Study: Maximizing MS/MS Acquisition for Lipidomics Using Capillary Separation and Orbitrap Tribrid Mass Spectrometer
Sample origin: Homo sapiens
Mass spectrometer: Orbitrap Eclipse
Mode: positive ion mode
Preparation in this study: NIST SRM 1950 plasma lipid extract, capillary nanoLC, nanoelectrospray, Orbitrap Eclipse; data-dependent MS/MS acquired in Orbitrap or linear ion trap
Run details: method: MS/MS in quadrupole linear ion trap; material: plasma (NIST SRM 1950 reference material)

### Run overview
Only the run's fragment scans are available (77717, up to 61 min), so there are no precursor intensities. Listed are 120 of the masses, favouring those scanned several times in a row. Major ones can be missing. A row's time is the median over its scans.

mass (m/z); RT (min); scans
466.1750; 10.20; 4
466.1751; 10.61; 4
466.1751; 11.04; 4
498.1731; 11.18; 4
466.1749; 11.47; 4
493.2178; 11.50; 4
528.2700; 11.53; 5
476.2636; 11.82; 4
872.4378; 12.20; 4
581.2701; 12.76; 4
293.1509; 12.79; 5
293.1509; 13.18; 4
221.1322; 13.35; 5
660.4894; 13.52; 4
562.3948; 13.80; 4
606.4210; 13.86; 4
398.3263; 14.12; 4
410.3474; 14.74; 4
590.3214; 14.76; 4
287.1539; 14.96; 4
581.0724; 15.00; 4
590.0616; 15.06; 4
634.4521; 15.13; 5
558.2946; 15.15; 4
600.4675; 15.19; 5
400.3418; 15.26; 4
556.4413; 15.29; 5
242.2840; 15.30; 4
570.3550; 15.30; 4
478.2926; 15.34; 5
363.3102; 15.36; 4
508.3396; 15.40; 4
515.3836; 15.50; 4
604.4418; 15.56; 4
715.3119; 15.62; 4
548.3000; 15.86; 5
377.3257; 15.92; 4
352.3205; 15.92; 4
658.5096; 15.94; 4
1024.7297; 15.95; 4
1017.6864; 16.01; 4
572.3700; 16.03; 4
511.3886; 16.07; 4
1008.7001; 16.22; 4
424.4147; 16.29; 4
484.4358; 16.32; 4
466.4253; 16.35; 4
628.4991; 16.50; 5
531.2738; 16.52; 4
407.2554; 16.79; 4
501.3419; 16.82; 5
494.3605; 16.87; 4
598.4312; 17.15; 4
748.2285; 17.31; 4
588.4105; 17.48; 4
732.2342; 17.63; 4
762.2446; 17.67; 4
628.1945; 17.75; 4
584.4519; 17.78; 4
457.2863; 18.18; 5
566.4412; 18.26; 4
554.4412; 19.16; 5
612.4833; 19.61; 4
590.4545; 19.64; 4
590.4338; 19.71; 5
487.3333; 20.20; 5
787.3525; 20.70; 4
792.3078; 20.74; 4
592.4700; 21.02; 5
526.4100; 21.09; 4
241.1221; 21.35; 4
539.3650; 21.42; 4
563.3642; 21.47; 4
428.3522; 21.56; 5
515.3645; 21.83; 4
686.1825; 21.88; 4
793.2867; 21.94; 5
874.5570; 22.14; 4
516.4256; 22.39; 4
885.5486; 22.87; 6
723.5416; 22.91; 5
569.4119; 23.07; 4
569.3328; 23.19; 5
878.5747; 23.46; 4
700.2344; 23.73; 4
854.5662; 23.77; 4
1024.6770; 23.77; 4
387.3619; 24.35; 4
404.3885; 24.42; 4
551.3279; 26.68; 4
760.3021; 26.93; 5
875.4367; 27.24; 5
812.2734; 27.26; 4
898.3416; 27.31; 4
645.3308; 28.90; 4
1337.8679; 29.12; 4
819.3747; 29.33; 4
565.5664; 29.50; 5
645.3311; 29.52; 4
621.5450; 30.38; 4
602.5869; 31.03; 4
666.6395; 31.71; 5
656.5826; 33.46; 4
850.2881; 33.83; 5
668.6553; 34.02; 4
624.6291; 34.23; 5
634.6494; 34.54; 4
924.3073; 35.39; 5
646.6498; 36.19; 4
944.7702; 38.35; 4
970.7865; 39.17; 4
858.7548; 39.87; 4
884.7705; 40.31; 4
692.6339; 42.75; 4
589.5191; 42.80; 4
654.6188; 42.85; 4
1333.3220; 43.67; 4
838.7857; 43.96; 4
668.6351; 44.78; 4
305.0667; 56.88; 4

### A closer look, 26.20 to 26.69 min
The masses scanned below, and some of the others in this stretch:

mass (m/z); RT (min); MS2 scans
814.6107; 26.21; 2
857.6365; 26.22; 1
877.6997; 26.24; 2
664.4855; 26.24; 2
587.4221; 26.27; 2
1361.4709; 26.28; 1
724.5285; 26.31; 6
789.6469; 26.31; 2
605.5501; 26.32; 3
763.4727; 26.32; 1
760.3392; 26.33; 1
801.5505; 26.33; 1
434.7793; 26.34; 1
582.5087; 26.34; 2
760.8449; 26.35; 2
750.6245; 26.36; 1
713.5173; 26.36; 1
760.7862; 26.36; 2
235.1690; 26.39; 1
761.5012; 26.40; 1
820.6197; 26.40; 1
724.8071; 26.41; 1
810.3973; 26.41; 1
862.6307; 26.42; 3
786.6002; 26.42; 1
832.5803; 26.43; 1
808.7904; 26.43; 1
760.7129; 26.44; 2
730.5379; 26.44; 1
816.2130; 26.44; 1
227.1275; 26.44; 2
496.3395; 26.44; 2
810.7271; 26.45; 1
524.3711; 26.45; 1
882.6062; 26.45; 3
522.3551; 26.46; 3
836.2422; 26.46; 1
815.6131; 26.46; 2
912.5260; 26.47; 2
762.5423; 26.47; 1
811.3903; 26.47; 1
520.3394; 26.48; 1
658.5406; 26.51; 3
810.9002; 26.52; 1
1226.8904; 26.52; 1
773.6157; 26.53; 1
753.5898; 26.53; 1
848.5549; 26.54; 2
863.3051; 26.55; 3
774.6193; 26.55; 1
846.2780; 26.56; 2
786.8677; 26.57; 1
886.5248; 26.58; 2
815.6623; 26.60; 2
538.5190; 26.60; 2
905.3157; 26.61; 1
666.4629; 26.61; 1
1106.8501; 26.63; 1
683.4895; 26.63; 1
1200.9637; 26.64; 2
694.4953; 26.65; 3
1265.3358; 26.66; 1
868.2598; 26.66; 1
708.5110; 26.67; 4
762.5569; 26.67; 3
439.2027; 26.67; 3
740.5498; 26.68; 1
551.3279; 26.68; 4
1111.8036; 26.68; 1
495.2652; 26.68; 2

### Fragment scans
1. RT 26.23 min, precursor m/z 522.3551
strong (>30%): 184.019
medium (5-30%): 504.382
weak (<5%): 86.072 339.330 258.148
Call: Composition C26H53NO7P+; not identified further. A better scan would help confirm this. Much of the strong signal is not assigned to this ion.

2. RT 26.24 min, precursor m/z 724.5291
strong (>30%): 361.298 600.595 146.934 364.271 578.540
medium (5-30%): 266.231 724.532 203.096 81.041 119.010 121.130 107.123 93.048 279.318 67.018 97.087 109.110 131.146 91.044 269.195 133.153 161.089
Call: Ion formula probably C41H75NO7P+. A better scan would help confirm this.

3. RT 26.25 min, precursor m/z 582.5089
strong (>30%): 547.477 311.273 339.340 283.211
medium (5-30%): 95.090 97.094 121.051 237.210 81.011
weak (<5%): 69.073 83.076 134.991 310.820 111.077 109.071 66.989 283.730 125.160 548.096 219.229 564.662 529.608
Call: Ion formula probably C35H68NO5+.

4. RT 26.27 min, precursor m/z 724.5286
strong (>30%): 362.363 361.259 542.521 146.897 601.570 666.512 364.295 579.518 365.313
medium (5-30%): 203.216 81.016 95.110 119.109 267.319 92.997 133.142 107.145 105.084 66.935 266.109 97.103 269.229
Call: Composition C41H75NO7P+; not identified further. A better scan would help confirm this. Much of the strong signal is not assigned to this ion.

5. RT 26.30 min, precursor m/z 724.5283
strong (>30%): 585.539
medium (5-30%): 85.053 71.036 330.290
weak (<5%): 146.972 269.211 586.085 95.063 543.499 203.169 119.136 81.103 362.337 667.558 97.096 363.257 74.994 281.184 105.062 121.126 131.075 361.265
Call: Tentatively the lipid PE 36:3 (C41H76NO8P, [M+H-H2O]+).

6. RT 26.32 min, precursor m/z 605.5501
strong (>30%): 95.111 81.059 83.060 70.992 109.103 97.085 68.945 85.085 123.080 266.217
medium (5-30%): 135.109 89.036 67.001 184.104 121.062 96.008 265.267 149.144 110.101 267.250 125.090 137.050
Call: Ion formula probably C39H73O4+. A better scan would help confirm this. Much of the strong signal is not assigned to this ion.

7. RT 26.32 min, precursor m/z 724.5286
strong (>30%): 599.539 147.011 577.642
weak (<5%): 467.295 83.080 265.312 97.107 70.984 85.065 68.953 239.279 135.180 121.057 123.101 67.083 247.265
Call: Ion formula probably C41H75NO7P+. A better scan would help confirm this. Much of the strong signal is not assigned to this ion.

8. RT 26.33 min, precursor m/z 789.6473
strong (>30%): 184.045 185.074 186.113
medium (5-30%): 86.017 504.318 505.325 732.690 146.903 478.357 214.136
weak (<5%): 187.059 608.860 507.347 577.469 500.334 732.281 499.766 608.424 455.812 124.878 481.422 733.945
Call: Ion formula probably C44H90N2O7P+. A better scan would help confirm this.

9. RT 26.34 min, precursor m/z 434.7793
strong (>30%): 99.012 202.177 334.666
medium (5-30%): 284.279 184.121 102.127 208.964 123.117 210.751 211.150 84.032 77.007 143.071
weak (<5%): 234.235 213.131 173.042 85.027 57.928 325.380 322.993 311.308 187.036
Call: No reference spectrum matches. No confident formula.

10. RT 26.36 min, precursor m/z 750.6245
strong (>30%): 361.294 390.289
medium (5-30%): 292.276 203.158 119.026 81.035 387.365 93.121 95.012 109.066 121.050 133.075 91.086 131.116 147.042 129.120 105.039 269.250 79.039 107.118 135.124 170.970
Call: Ion formula probably C45H84NO7+.

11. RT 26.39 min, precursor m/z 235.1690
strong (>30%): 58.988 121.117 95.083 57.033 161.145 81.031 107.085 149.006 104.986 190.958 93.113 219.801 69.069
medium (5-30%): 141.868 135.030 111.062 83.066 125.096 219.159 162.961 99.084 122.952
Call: Ion formula probably C15H23O2+. Much of the strong signal is not assigned to this ion.

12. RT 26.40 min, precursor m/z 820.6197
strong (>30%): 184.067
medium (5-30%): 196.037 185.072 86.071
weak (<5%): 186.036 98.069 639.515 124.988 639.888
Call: Ion formula probably C48H87NO7P+. Much of the strong signal is not assigned to this ion.

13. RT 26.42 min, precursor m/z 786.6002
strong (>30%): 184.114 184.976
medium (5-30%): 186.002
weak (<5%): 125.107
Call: Ion formula probably C44H85NO8P+. Much of the strong signal is not assigned to this ion.

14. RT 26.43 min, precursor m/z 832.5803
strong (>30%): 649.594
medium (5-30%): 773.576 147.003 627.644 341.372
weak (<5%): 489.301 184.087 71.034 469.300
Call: Likely formula C46H84NO8P ([M+Na]+, ion C46H84NNaO8P+). Likely class: Glycerophospholipids. A better scan would help confirm this.
Annotated peaks: 627.644 C44H83O+

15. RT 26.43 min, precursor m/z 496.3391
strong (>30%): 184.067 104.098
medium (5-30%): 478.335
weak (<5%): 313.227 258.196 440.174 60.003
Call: Ion formula probably C24H51NO7P+. Much of the strong signal is not assigned to this ion.

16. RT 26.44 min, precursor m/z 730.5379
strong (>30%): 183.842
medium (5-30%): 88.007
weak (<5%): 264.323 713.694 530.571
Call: Ion formula probably C40H77NO8P+. Much of the strong signal is not assigned to this ion.

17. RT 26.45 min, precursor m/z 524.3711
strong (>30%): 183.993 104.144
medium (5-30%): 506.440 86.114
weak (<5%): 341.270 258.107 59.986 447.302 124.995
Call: Composition C26H55NO7P+; not identified further.

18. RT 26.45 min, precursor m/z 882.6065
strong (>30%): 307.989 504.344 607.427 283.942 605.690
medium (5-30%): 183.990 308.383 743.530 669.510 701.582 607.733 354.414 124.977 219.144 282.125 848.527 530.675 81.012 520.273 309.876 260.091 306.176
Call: Ion formula probably C45H89NO13P+. A better scan would help confirm this.

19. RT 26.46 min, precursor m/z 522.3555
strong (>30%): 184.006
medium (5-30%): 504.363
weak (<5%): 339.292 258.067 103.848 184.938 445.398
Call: Ion formula probably C26H53NO7P+.

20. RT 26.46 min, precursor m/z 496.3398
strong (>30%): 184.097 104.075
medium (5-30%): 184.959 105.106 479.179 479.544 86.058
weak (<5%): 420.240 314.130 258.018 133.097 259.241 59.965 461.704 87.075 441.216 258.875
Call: Ion formula probably C24H51NO7P+.
Annotated peaks: 184.097 C9H14NO3+

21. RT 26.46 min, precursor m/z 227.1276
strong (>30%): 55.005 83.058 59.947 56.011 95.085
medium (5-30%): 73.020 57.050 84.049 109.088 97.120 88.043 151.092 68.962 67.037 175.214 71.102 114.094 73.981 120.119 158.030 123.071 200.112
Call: Composition C12H19O4+; not identified further. A better scan would help confirm this. Much of the strong signal is not assigned to this ion.

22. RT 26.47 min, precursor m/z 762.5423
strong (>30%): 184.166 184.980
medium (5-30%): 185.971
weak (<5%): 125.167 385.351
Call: Ion formula probably C44H77NO7P+. A better scan would help confirm this. Much of the strong signal is not assigned to this ion.

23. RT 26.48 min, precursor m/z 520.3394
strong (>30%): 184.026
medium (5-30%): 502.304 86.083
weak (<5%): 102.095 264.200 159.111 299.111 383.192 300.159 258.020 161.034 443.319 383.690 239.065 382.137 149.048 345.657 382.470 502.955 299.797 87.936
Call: Ion formula probably C26H51NO7P+. A better scan would help confirm this. Much of the strong signal is not assigned to this ion.

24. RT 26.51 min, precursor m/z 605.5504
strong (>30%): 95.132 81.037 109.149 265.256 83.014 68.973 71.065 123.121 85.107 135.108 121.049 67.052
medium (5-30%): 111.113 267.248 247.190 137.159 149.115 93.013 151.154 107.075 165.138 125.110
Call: Ion formula probably C39H73O4+.

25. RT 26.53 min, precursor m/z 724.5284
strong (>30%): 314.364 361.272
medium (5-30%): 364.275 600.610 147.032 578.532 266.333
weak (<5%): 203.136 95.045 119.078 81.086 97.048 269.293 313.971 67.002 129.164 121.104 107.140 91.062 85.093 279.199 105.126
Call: Ion formula probably C41H75NO7P+. Much of the strong signal is not assigned to this ion.

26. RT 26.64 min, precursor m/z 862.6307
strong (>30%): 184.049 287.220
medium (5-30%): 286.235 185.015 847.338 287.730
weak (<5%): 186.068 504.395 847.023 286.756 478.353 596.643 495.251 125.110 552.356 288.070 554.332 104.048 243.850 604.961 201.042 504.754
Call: Ion formula probably C50H89NO8P+. A better scan would help confirm this.
Annotated peaks: 287.220 C16H31O4+

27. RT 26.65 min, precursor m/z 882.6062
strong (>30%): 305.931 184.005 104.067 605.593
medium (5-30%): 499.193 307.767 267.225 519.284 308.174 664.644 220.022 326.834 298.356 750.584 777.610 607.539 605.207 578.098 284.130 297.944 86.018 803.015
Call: Ion formula probably C45H89NO13P+. A better scan would help confirm this.

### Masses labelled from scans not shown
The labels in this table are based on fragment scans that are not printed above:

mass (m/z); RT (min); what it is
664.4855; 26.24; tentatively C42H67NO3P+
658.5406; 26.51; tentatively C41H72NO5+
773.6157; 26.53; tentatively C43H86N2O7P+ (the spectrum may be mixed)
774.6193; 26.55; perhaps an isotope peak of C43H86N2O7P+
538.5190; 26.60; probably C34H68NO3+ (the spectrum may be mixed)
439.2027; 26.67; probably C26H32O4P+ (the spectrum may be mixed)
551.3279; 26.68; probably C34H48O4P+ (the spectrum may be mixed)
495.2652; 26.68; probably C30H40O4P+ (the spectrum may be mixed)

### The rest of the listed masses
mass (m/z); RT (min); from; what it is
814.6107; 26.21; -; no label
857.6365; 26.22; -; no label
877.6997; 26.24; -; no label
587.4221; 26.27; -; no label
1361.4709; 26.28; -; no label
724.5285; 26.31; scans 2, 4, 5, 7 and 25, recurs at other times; tentatively PE 36:3, C41H76NO8P [M+H-H2O]+ (perhaps background, or a peak's tail)
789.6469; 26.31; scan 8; tentatively C44H90N2O7P+
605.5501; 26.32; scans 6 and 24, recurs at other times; tentatively C39H73O4+ (the spectrum may be mixed) (perhaps background, or a peak's tail)
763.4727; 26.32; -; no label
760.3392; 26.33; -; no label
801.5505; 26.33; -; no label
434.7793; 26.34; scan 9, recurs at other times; no label (perhaps background, or a peak's tail)
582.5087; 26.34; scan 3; tentatively C35H68NO5+
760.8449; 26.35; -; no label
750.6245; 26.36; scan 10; tentatively C45H84NO7+
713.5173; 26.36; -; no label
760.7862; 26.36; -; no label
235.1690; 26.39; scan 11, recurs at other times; tentatively C15H23O2+ (the spectrum may be mixed) (perhaps background, or a peak's tail)
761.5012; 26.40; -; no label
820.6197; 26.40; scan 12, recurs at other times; tentatively C48H87NO7P+ (the spectrum may be mixed) (perhaps background, or a peak's tail)
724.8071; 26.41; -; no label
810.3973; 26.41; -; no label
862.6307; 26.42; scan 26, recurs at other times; tentatively C50H89NO8P+ (perhaps background, or a peak's tail)
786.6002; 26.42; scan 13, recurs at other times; tentatively C44H85NO8P+ (the spectrum may be mixed) (perhaps background, or a peak's tail)
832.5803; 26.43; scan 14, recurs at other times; probably C46H84NO8P [M+Na]+ (perhaps background, or a peak's tail)
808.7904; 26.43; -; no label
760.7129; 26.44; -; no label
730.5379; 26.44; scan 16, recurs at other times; tentatively C40H77NO8P+ (the spectrum may be mixed) (perhaps background, or a peak's tail)
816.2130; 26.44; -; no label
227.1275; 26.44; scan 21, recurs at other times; probably C12H19O4+ (the spectrum may be mixed) (perhaps background, or a peak's tail)
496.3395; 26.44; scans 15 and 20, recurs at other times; tentatively C24H51NO7P+ (the spectrum may be mixed) (perhaps background, or a peak's tail)
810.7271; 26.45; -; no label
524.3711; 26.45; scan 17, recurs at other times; probably C26H55NO7P+ (perhaps background, or a peak's tail)
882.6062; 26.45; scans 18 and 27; tentatively C45H89NO13P+
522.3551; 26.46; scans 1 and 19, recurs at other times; probably C26H53NO7P+ (the spectrum may be mixed) (perhaps background, or a peak's tail)
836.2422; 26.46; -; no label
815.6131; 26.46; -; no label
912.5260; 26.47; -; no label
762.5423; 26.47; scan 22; tentatively C44H77NO7P+ (the spectrum may be mixed)
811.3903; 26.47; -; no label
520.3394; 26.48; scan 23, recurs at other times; tentatively C26H51NO7P+ (the spectrum may be mixed) (perhaps background, or a peak's tail)
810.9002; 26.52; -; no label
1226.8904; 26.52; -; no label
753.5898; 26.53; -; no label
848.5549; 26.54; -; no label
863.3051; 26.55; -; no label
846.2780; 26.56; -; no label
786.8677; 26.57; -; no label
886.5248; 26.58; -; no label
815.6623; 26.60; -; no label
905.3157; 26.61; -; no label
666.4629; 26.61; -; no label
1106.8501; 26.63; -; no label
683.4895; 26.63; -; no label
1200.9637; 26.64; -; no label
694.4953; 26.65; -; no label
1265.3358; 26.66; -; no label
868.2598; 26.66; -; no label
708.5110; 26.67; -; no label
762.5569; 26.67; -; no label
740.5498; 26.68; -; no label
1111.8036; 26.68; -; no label